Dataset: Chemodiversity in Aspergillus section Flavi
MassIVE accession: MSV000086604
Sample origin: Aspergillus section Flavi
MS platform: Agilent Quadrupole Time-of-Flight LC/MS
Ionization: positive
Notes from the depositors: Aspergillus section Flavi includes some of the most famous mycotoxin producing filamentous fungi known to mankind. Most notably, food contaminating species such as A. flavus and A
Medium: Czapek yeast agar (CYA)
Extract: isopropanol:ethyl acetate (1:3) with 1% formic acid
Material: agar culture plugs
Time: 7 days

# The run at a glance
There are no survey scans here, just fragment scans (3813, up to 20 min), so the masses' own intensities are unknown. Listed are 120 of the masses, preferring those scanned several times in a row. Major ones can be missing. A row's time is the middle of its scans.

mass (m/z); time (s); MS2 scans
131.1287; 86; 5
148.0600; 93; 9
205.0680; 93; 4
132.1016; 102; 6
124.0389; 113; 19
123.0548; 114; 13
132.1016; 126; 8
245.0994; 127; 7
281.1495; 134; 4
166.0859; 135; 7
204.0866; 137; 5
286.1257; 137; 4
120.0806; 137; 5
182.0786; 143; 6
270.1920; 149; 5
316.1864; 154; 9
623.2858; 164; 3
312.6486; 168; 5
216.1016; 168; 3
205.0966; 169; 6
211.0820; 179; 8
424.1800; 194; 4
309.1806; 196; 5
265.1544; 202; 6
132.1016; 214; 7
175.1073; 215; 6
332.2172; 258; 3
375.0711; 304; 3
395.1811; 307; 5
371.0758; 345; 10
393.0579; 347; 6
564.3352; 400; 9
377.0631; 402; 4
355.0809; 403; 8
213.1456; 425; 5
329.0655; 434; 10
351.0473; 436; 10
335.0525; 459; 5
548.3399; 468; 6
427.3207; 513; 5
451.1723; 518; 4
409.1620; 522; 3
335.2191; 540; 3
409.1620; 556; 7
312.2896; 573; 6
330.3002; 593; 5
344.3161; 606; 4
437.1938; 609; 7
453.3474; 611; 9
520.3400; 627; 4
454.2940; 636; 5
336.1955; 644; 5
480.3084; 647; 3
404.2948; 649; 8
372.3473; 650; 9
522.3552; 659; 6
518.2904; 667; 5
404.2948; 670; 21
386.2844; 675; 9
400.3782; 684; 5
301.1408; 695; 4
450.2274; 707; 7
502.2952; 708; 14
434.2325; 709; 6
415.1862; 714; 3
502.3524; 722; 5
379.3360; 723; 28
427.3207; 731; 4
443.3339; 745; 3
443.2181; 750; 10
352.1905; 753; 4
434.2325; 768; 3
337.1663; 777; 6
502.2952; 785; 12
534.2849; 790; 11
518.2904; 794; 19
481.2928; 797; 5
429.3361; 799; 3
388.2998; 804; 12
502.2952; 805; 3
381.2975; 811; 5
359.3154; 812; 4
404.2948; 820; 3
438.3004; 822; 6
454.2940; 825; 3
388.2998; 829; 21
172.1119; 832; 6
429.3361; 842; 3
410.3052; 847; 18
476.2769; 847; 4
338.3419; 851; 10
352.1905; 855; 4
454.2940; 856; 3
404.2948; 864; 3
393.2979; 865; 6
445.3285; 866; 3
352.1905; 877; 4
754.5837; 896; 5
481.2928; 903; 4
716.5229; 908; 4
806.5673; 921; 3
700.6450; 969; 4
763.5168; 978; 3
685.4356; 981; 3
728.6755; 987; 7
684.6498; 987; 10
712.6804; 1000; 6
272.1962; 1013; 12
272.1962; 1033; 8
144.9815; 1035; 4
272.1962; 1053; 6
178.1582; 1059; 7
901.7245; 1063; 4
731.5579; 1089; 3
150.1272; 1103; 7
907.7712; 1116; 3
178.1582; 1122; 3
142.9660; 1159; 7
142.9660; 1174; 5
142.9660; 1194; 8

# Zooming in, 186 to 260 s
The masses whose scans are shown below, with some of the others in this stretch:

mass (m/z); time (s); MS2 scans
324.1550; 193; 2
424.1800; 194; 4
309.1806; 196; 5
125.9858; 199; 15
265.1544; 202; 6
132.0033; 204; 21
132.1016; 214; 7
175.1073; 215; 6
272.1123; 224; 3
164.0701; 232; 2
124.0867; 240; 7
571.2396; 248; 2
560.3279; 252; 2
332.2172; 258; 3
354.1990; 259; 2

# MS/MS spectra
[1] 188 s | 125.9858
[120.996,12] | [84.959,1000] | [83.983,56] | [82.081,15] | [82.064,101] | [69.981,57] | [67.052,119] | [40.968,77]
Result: Probably not a sample metabolite as such: calcium adduct ion, CaC3H4NO2+. Estimated probability 0.75.

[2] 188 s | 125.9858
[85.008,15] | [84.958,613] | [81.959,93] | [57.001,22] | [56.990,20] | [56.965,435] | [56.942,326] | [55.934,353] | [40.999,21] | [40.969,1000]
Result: Reads as inorganic or metal-containing ion. Estimated probability 0.80.

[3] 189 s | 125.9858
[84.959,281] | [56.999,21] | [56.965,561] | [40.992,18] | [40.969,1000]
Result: Probably not a sample metabolite as such: calcium adduct ion, CaC3H4NO2+. Estimated probability 0.72.

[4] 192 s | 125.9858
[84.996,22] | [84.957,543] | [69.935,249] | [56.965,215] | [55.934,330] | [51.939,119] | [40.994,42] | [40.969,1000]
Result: Reads as inorganic or metal-containing ion. Estimated probability 0.80.

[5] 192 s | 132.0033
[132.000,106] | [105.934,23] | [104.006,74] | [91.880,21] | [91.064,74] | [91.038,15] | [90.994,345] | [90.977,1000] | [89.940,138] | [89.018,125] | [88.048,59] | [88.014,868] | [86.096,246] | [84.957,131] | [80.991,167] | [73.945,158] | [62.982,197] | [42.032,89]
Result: Probably not a sample metabolite as such: salt cluster ion, C3H4NO2Na2+. A better scan would help confirm this. Estimated probability 0.93.

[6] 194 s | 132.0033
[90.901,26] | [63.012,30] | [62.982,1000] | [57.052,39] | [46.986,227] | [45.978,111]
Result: Reads as inorganic or metal-containing ion. Estimated probability 0.80.

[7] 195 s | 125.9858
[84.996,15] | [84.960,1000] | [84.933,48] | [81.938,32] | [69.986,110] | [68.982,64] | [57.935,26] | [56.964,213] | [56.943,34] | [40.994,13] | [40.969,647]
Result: Reads as inorganic or metal-containing ion. Estimated probability 0.80.

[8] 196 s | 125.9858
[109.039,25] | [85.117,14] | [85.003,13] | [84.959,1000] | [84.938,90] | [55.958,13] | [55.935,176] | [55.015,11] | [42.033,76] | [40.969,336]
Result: Reads as inorganic or metal-containing ion. Estimated probability 0.80.

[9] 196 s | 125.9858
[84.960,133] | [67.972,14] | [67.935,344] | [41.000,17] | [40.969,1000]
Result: Reads as inorganic or metal-containing ion. Estimated probability 0.80.

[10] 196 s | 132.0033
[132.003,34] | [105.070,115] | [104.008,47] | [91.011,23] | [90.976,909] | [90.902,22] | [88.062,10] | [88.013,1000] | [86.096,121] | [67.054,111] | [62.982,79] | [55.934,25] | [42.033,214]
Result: Probably not a sample metabolite as such: salt cluster ion, C3H4NO2Na2+. A better scan would help confirm this. Estimated probability 0.93.

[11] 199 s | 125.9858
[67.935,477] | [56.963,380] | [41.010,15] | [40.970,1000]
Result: Reads as inorganic or metal-containing ion. Estimated probability 0.80.

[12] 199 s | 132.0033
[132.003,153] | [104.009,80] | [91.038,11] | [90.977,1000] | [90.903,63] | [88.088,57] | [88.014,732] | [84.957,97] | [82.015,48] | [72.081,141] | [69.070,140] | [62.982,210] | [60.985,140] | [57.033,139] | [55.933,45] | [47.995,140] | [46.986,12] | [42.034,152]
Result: Reads as inorganic or metal-containing ion. A better scan would help confirm this. Estimated probability 0.78.

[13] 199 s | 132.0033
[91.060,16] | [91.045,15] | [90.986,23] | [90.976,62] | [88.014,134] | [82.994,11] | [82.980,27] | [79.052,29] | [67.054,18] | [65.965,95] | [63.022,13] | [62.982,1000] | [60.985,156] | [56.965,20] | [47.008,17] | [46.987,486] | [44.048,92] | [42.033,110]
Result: Reads as inorganic or metal-containing ion. Estimated probability 0.80.

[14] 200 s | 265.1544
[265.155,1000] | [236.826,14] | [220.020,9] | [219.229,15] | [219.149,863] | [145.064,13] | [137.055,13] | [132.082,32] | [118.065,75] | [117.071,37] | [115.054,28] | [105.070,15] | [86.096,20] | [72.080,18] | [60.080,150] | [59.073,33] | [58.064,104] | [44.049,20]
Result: Best ion formula, uncertain: C14H21N2O3+. Estimated probability 0.89. Likely class: Carboxylic acids and derivatives.
Annotated peaks:
- 265.155 = C14H21N2O3+ (precursor)
- 219.149 = C13H19N2O+ loss of CH2O2
- 118.065 = C8H8N+ loss of C6H13NO3
- 60.080 = C3H10N+
- 58.064 = C3H8N+
Candidates for C14H21N2O3 [M]+, with the chance of each:
- 0.22 C[N+](C)(C)CC(=O)NC(Cc1ccccc1)C(=O)O (in silico)
- 0.78 other

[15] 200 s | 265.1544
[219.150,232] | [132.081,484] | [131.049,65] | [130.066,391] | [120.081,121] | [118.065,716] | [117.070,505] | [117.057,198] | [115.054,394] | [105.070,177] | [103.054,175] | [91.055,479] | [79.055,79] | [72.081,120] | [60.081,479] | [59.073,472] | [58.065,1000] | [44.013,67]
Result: Composition C14H21N2O3+; not identified further. Estimated probability 0.95.
Annotated peaks:
- 219.150 = C13H19N2O+ loss of CH2O2
- 132.081 = C9H10N+ loss of C5H11NO3
- 131.049 = C9H7O+ loss of C5H14N2O2
- 130.066 = C9H8N+ loss of C5H13NO3
- 120.081 = C8H10N+ loss of C6H11NO3
- 118.065 = C8H8N+ loss of C6H13NO3
- 117.070 = C9H9+ loss of C5H12N2O3
- 115.054 = C9H7+ loss of C5H14N2O3
- 105.070 = C8H9+ loss of C6H12N2O3
- 103.054 = C8H7+ loss of C6H14N2O3
- 91.055 = C7H7+ loss of C7H14N2O3
- 79.055 = C6H7+ loss of C8H14N2O3
- 72.081 = C4H10N+ loss of C10H11NO3
- 60.081 = C3H10N+
- 58.065 = C3H8N+
- 44.013 = CH2NO+

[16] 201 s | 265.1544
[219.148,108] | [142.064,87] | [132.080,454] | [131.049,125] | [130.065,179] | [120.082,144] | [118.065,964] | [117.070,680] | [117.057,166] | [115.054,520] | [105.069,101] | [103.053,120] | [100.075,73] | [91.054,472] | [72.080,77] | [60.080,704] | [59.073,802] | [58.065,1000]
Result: Composition C14H21N2O3+; not identified further. Estimated probability 0.95.
Annotated peaks:
- 219.148 = C13H19N2O+ loss of CH2O2
- 142.064 = C10H8N+
- 132.080 = C9H10N+ loss of C5H11NO3
- 131.049 = C9H7O+ loss of C5H14N2O2
- 130.065 = C9H8N+ loss of C5H13NO3
- 120.082 = C8H10N+ loss of C6H11NO3
- 118.065 = C8H8N+ loss of C6H13NO3
- 117.070 = C9H9+ loss of C5H12N2O3
- 115.054 = C9H7+ loss of C5H14N2O3
- 105.069 = C8H9+ loss of C6H12N2O3
- 103.053 = C8H7+ loss of C6H14N2O3
- 100.075 = C5H10NO+ loss of C9H11NO2
- 91.054 = C7H7+ loss of C7H14N2O3
- 72.080 = C4H10N+ loss of C10H11NO3
- 60.080 = C3H10N+
- 58.065 = C3H8N+
Candidates for C14H21N2O3 [M]+, with the chance of each:
- 0.22 C[N+](C)(C)CC(=O)NC(Cc1ccccc1)C(=O)O (in silico)
- 0.78 other

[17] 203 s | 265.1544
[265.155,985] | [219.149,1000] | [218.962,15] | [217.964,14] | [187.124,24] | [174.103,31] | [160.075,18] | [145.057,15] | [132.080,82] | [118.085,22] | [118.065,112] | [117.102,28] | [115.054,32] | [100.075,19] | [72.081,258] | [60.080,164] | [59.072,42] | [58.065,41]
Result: Best ion formula, uncertain: C14H21N2O3+. Estimated probability 0.89.
Annotated peaks:
- 265.155 = C14H21N2O3+ (precursor)
- 219.149 = C13H19N2O+ loss of CH2O2
- 132.080 = C9H10N+ loss of C5H11NO3
- 118.065 = C8H8N+ loss of C6H13NO3
- 72.081 = C4H10N+ loss of C10H11NO3
- 60.080 = C3H10N+
- 58.065 = C3H8N+
Candidates for C14H21N2O3 [M]+, with the chance of each:
- 0.22 C[N+](C)(C)CC(=O)NC(Cc1ccccc1)C(=O)O (in silico)
- 0.78 other

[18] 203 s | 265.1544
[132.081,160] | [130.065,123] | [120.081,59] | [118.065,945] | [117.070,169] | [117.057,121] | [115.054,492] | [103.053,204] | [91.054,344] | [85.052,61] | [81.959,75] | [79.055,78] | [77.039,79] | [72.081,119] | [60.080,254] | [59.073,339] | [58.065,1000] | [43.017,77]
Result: Composition C14H21N2O3+; not identified further. Estimated probability 0.95.
Annotated peaks:
- 132.081 = C9H10N+ loss of C5H11NO3
- 130.065 = C9H8N+ loss of C5H13NO3
- 120.081 = C8H10N+ loss of C6H11NO3
- 118.065 = C8H8N+ loss of C6H13NO3
- 117.070 = C9H9+ loss of C5H12N2O3
- 115.054 = C9H7+ loss of C5H14N2O3
- 103.053 = C8H7+ loss of C6H14N2O3
- 91.054 = C7H7+ loss of C7H14N2O3
- 79.055 = C6H7+ loss of C8H14N2O3
- 77.039 = C6H5+ loss of C8H16N2O3
- 72.081 = C4H10N+ loss of C10H11NO3
- 60.080 = C3H10N+
- 58.065 = C3H8N+
- 43.017 = C2H3O+
Candidates for C14H21N2O3 [M]+, with the chance of each:
- 0.22 C[N+](C)(C)CC(=O)NC(Cc1ccccc1)C(=O)O (in silico)
- 0.78 other

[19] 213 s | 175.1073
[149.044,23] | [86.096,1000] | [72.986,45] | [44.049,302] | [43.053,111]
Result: Ion C7H15N2O3+, likely [M+H]+ of C7H14N2O3; structure open. Estimated probability 1.00.
Annotated peaks:
- 86.096 = C5H12N+ loss of C2H3NO3
- 44.049 = C2H6N+ loss of C5H9NO3
- 43.053 = C3H7+ loss of C4H8N2O3
Candidates for C7H14N2O3 [M+H]+, with the chance of each:
- 0.26 CC(C)CC(NC(N)=O)C(=O)O
- 0.05 CC(C)CC(N)C(=O)NC(=O)O (in silico)
- 0.69 other

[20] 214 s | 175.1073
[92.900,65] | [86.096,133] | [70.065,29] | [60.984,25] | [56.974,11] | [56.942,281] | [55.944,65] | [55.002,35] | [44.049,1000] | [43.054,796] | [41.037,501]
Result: Ion C7H15N2O3+, likely [M+H]+ of C7H14N2O3; structure open. Estimated probability 0.97.
Annotated peaks:
- 86.096 = C5H12N+ loss of C2H3NO3
- 44.049 = C2H6N+ loss of C5H9NO3
- 43.054 = C3H7+ loss of C4H8N2O3
- 41.037 = C3H5+ loss of C4H10N2O3
Candidates for C7H14N2O3 [M+H]+, with the chance of each:
- 0.12 CC(C)CC(NC(N)=O)C(=O)O
- 0.06 carbamoyl (2S)-2-amino-4-methylpentanoate, CC(C)CC(N)C(=O)OC(N)=O
- 0.82 other

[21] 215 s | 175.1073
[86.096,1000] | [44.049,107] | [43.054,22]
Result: Ion C7H15N2O3+, likely [M+H]+ of C7H14N2O3; structure open. Estimated probability 1.00.
Annotated peaks:
- 86.096 = C5H12N+ loss of C2H3NO3
- 44.049 = C2H6N+ loss of C5H9NO3
Candidates for C7H14N2O3 [M+H]+, with the chance of each:
- 0.26 CC(C)CC(NC(N)=O)C(=O)O
- 0.05 CC(C)CC(N)C(=O)NC(=O)O (in silico)
- 0.69 other

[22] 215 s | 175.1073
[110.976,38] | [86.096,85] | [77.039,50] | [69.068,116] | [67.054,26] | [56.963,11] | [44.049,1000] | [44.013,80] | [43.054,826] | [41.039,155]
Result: Ion C7H15N2O3+, likely [M+H]+ of C7H14N2O3; structure open. Estimated probability 0.98.
Annotated peaks:
- 86.096 = C5H12N+ loss of C2H3NO3
- 77.039 = C6H5+
- 69.068 = C5H9+ loss of C2H6N2O3
- 44.049 = C2H6N+ loss of C5H9NO3
- 44.013 = CH2NO+ loss of C6H13NO2
- 43.054 = C3H7+ loss of C4H8N2O3
- 41.039 = C3H5+ loss of C4H10N2O3
Candidates for C7H14N2O3 [M+H]+, with the chance of each:
- 0.12 CC(C)CC(NC(N)=O)C(=O)O
- 0.06 carbamoyl (2S)-2-amino-4-methylpentanoate, CC(C)CC(N)C(=O)OC(N)=O
- 0.82 other

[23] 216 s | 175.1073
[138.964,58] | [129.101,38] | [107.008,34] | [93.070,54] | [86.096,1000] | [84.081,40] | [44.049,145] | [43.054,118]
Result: Ion C7H15N2O3+, likely [M+H]+ of C7H14N2O3; structure open. Estimated probability 0.99. Likely class: Carboxylic acids and derivatives.
Annotated peaks:
- 86.096 = C5H12N+ loss of C2H3NO3
- 84.081 = C5H10N+ loss of C2H5NO3
- 44.049 = C2H6N+ loss of C5H9NO3
- 43.054 = C3H7+ loss of C4H8N2O3
Candidates for C7H14N2O3 [M+H]+, with the chance of each:
- 0.26 CC(C)CC(NC(N)=O)C(=O)O
- 0.05 CC(C)CC(N)C(=O)NC(=O)O (in silico)
- 0.69 other

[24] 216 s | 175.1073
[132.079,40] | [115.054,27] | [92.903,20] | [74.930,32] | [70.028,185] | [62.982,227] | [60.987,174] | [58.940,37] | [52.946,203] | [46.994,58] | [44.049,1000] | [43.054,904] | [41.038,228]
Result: Ion C7H15N2O3+, likely [M+H]+ of C7H14N2O3; structure open. Estimated probability 0.95.
Annotated peaks:
- 70.028 = C3H4NO+ loss of C4H11NO2
- 44.049 = C2H6N+ loss of C5H9NO3
- 43.054 = C3H7+ loss of C4H8N2O3
- 41.038 = C3H5+ loss of C4H10N2O3
Candidates for C7H14N2O3 [M+H]+, with the chance of each:
- 0.12 CC(C)CC(NC(N)=O)C(=O)O
- 0.06 carbamoyl (2S)-2-amino-4-methylpentanoate, CC(C)CC(N)C(=O)OC(N)=O
- 0.82 other

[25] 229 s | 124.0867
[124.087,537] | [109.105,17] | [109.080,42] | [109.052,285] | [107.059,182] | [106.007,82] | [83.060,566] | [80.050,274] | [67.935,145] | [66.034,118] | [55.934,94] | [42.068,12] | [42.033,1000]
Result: Composition C6H10N3+; not identified further. Estimated probability 1.00.
Annotated peaks:
- 124.087 = C6H10N3+ (precursor)
- 107.059 = C6H7N2+ loss of NH3
- 83.060 = C4H7N2+ loss of C2H3N
- 80.050 = C5H6N+ loss of CH4N2
- 66.034 = C4H4N+ loss of C2H6N2
- 42.033 = C2H4N+ loss of C4H6N2

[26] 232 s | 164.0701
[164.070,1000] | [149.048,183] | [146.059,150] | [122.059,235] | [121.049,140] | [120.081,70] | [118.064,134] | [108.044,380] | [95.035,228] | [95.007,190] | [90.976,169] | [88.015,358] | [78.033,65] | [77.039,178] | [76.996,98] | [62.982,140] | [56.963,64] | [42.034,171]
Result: Ion C9H10NO2+, likely [M+H]+ of C9H9NO2; structure open. Estimated probability 0.92.
Annotated peaks:
- 164.070 = C9H10NO2+ (precursor)
- 146.059 = C9H8NO+ loss of H2O
- 122.059 = C7H8NO+ loss of C2H2O
- 120.081 = C8H10N+ loss of CO2
- 118.064 = C8H8N+ loss of CH2O2
- 108.044 = C6H6NO+ loss of C3H4O
- 78.033 = C5H4N+ loss of C4H6O2
- 77.039 = C6H5+ loss of C3H5NO2
- 42.034 = C2H4N+ loss of C7H6O2

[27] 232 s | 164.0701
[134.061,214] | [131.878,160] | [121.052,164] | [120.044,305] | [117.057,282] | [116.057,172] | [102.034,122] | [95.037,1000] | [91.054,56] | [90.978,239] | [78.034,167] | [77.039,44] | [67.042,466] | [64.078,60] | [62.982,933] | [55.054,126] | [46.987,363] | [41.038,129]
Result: Ion C9H10NO2+, likely [M+H]+ of C9H9NO2; structure open. Estimated probability 0.95.
Annotated peaks:
- 134.061 = C8H8NO+ loss of CH2O
- 120.044 = C7H6NO+ loss of C2H4O
- 102.034 = C7H4N+ loss of C2H6O2
- 91.054 = C7H7+ loss of C2H3NO2
- 78.034 = C5H4N+ loss of C4H6O2
- 77.039 = C6H5+ loss of C3H5NO2
- 55.054 = C4H7+ loss of C5H3NO2
- 41.038 = C3H5+ loss of C6H5NO2
Candidates for C9H9NO2 [M+H]+, with the chance of each:
- 0.13 4-oxo-4-(pyridin-3-yl)butanal, O=CCCC(=O)c1cccnc1
- 0.07 1-(3-methoxy-4-pyridinyl)prop-2-yn-1-ol, C#CC(O)c1ccncc1OC
- 0.06 5-prop-2-enoxypyridine-3-carbaldehyde, C=CCOc1cncc(C=O)c1
- 0.74 other

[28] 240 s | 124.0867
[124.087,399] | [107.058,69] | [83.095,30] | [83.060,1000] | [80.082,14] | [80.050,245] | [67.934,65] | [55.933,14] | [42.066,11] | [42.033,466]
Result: Composition C6H10N3+; not identified further. Estimated probability 1.00.
Annotated peaks:
- 124.087 = C6H10N3+ (precursor)
- 83.060 = C4H7N2+ loss of C2H3N
- 80.050 = C5H6N+ loss of CH4N2
- 42.033 = C2H4N+ loss of C4H6N2

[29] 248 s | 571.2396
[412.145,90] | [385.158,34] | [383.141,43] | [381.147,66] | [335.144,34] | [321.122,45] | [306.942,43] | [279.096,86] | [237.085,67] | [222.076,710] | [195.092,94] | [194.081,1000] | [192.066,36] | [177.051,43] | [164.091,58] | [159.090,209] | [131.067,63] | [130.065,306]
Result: Ion C28H35N4O9+, likely [M+H]+ of C28H34N4O9; structure open. Estimated probability 0.91. Likely class: Carboxylic acids and derivatives.
Annotated peaks:
- 383.141 = C17H23N2O8+ loss of C11H12N2O
- 381.147 = C26H21O3+
- 321.122 = C19H17N2O3+
- 279.096 = C13H15N2O5+
- 237.085 = C11H13N2O4+
- 222.076 = C11H12NO4+
- 195.092 = C13H11N2+
- 194.081 = C10H12NO3+
- 177.051 = C5H9N2O5+
- 164.091 = C6H14NO4+
- 159.090 = C10H11N2+
- 130.065 = C9H8N+
Candidates for C28H34N4O9 [M+H]+, with the chance of each:
- 0.50 TMC-2A, COc1c(O)cc2c(c1O)CN(C(=O)C(N)Cc1c[nH]c3ccccc13)C(C(=O)NC(CC(CO)CO)C(=O)O)C2
- 0.04 COc1cc2c(c(O)c1O)CC(C(=O)NC(CC(CO)CO)C(=O)O)N(C(=O)C(N)Cc1c[nH]c3ccccc13)C2 (in silico)
- 0.46 other

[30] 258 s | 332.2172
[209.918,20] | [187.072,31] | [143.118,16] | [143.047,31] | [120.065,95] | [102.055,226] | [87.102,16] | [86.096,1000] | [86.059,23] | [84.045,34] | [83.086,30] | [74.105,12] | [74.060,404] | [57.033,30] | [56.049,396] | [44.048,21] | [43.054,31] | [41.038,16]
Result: Ion C15H30N3O5+, likely [M+H]+ of C15H29N3O5; structure open. Estimated probability 0.99.
Annotated peaks:
- 120.065 = C4H10NO3+
- 102.055 = C4H8NO2+
- 86.096 = C5H12N+
- 74.060 = C3H8NO+
- 56.049 = C3H6N+

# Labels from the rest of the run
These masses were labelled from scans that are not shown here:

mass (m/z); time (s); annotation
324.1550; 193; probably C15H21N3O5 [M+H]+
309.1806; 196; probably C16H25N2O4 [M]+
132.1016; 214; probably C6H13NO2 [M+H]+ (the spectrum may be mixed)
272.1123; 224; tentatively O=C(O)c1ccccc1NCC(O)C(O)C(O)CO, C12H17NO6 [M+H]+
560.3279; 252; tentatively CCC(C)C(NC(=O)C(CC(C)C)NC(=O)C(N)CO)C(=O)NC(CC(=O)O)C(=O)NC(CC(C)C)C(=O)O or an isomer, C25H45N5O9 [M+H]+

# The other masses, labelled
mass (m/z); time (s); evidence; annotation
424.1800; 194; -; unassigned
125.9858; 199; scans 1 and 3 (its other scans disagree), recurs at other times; probably a calcium adduct ion (perhaps background, or a peak's tail)
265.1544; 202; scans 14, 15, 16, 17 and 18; tentatively C14H21N2O3+
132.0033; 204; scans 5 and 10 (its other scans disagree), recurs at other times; probably a salt cluster ion (perhaps background, or a peak's tail)
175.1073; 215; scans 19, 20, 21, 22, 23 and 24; probably C7H14N2O3 [M+H]+
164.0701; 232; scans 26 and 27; probably C9H9NO2 [M+H]+
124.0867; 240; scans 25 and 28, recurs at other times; C6H10N3+ (perhaps background, or a peak's tail)
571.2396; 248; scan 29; probably C28H34N4O9 [M+H]+
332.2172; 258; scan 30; probably C15H29N3O5 [M+H]+
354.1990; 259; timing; probably [M+Na]+ of the molecule that gives 332.2172 (C15H29N3O5)

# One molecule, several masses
- At 258 s, 2 masses probably come from one molecule, C15H29N3O5: 332.2172 [M+H]+ and 354.1990 [M+Na]+.